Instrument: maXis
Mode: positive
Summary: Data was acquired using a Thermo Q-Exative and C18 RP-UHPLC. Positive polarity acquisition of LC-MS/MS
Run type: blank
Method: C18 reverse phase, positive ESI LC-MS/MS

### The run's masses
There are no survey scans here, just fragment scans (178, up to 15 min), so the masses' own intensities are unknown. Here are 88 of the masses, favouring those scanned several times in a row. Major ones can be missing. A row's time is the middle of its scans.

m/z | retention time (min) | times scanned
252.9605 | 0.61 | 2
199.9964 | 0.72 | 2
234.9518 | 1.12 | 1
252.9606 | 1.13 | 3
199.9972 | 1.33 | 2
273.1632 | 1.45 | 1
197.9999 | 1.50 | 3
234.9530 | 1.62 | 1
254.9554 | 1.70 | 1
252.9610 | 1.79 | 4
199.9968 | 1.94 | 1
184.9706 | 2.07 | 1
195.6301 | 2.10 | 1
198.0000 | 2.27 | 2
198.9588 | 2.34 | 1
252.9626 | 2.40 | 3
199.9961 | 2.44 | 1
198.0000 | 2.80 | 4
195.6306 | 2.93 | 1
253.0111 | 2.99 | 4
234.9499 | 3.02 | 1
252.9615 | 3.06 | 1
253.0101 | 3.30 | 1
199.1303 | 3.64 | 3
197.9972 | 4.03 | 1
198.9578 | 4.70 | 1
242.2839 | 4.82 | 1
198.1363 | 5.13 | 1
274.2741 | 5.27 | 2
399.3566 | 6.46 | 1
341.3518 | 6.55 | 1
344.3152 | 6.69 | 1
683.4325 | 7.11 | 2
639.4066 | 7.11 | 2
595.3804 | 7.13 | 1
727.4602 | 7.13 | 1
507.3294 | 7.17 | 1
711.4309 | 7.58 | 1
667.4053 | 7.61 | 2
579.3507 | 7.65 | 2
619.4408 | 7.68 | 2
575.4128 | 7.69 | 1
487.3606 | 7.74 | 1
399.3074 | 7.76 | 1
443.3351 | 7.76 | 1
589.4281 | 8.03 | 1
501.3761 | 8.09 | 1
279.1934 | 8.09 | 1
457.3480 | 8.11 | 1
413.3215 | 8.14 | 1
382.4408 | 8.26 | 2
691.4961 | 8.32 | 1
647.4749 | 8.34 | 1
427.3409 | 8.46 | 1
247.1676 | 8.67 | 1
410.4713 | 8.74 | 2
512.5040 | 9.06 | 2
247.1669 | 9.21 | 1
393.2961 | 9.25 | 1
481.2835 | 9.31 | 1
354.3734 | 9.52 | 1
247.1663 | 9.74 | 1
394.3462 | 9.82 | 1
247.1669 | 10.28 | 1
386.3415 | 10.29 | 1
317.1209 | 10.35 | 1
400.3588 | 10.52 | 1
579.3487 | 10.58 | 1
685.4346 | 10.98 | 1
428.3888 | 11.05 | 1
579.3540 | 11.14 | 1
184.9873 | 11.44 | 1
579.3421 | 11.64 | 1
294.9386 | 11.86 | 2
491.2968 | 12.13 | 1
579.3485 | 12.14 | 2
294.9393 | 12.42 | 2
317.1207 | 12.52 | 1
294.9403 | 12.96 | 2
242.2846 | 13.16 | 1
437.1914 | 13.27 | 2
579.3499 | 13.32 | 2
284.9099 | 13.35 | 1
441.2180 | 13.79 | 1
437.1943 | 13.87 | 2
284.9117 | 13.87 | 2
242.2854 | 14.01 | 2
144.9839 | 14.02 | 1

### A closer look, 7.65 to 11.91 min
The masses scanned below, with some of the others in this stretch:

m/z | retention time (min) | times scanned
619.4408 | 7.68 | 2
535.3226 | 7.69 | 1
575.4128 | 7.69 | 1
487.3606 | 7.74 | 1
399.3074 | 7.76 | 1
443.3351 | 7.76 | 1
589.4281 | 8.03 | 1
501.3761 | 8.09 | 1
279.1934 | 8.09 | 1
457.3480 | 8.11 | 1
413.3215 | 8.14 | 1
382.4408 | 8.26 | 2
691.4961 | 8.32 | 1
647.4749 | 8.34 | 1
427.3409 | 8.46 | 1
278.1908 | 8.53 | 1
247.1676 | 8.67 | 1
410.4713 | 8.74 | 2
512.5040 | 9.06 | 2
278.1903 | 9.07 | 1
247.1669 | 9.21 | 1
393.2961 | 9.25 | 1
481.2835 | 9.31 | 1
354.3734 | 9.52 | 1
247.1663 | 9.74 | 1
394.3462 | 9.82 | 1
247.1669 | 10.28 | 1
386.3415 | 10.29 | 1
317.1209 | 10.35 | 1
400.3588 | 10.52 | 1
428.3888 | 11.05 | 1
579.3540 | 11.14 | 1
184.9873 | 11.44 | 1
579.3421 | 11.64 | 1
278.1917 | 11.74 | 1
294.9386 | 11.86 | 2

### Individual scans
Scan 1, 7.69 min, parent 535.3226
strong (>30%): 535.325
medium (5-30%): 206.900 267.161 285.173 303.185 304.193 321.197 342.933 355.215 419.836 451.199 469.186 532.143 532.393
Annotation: No formula scored well. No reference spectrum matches.

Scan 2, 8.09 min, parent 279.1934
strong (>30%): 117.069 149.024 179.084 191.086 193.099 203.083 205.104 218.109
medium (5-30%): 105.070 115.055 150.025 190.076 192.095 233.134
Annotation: Tentative composition C20H24N+. The selected precursor is its M+1 isotope peak.

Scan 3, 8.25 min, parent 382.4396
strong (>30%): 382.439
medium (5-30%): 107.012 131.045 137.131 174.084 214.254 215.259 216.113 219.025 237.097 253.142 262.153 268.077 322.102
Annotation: Tentative composition C26H56N+. This scan alone may not settle the call.

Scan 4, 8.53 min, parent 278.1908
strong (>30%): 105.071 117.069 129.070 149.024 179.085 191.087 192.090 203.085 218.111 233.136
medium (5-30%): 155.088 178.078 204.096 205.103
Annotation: Composition C20H24N+; not identified further. This scan alone may not settle the call. Some main peaks are unassigned, so the spectrum may be mixed.

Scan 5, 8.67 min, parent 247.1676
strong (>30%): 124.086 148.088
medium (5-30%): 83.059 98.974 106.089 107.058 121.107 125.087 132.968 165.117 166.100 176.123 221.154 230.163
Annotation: Tentative composition C12H19N6+. This scan alone may not settle the call. Confidence 0.82.
Peak assignments: 83.059: C4H7N2+; 124.086: C6H10N3+; 148.088: C8H10N3+ (C4H9N3 lost)

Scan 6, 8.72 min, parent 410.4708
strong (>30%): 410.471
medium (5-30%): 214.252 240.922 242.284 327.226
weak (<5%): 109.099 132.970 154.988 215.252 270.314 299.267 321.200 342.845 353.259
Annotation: Tentative composition C28H60N+.

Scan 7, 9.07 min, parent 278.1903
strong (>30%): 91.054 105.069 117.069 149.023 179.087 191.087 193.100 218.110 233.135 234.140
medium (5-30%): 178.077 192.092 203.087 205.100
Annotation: Composition C20H24N+; not identified further. Confidence 1.00. Likely class: Dibenzocycloheptenes.
Peak assignments: 91.054: C7H7+; 105.069: C8H9+; 117.069: C9H9+; 179.087: C14H11+ (C6H13N lost); 191.087: C15H11+ (C5H13N lost); 193.100: C15H13+ (C5H11N lost); 205.100: C16H13+ (C4H11N lost)

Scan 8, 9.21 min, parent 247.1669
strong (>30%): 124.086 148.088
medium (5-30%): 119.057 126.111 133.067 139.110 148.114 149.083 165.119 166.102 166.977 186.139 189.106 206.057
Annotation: Composition C12H19N6+; not identified further. This scan alone may not settle the call. Confidence 0.96.
Peak assignments: 124.086: C6H10N3+; 148.088: C8H10N3+ (C4H9N3 lost); 149.083: C7H9N4+ (C5H10N2 lost)

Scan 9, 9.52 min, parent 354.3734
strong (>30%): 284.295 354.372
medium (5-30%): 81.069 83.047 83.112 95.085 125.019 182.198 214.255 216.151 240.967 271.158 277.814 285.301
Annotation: Tentative composition C23H48NO+.

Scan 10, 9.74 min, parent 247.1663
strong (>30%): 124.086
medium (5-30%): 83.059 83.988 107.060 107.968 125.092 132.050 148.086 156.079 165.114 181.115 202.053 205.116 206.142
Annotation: Composition C12H19N6+; not identified further. This scan alone may not settle the call. Confidence 0.92.
Peak assignments: 83.059: C4H7N2+; 107.060: C6H7N2+; 124.086: C6H10N3+; 148.086: C8H10N3+ (C4H9N3 lost); 165.114: C8H13N4+ (C4H6N2 lost)

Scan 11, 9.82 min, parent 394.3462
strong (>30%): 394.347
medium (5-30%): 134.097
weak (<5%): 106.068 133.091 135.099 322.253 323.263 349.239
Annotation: C28H44N+; most likely C28H43N as [M+H]+. No structure assigned. This scan alone may not settle the call. Confidence 0.92.
Peak assignments: 134.097: C9H12N+; 322.253: C23H32N+ (C5H12 lost); 394.347: precursor

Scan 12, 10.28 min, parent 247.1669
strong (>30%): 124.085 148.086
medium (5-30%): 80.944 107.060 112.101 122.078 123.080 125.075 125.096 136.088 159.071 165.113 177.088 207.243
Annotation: Tentative composition C12H19N6+. This scan alone may not settle the call. Some main peaks are unassigned, so the spectrum may be mixed.

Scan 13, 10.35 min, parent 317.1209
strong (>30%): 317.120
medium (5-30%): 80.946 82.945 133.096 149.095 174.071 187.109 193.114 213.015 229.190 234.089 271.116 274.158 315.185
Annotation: Mass differences fit CH2O2 to 271.116. Fragments with one fitting formula: 133.096 C5H13N2O2+. No formula scored well. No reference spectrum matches.

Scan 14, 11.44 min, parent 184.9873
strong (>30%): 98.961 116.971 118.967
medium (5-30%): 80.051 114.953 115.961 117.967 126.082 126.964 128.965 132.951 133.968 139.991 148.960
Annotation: Reads as inorganic or metal-containing ion. Confidence 0.80.

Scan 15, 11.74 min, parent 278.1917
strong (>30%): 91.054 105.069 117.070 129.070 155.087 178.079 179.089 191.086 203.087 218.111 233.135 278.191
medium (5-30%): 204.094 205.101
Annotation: Composition C20H24N+; not identified further.

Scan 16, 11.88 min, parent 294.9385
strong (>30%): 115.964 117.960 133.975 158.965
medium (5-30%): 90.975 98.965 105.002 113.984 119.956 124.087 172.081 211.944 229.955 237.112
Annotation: No formula scored well. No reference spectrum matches.

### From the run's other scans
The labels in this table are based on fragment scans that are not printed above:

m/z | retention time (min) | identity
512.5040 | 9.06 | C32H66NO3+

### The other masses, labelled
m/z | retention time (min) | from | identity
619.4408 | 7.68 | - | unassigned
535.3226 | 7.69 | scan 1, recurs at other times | unassigned (perhaps background, or a peak's tail)
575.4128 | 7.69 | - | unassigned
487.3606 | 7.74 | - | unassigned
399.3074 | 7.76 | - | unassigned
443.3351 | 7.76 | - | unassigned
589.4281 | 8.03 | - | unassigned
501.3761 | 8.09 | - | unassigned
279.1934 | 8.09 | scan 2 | perhaps an isotope peak of C20H24N+
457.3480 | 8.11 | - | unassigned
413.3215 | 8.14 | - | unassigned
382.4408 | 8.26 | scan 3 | tentatively C26H56N+
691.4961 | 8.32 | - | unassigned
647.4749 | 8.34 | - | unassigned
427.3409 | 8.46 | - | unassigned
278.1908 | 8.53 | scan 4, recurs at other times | probably C20H24N+ (the spectrum may be mixed) (perhaps background, or a peak's tail)
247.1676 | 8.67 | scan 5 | tentatively C12H19N6+
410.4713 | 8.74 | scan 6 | tentatively C28H60N+
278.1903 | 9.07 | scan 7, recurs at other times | C20H24N+ (perhaps background, or a peak's tail)
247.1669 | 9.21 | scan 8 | probably C12H19N6+
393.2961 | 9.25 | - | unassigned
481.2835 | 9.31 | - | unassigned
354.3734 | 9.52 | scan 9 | tentatively C23H48NO+
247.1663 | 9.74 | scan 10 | probably C12H19N6+
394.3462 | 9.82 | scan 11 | probably C28H43N [M+H]+
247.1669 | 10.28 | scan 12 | tentatively C12H19N6+ (the spectrum may be mixed)
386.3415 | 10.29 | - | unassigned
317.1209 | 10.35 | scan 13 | unassigned
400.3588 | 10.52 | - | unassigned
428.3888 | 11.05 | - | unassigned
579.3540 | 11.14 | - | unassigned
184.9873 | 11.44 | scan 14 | probably an inorganic or metal-containing ion
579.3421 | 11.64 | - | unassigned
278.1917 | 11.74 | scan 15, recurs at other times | probably C20H24N+ (perhaps background, or a peak's tail)
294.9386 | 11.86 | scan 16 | unassigned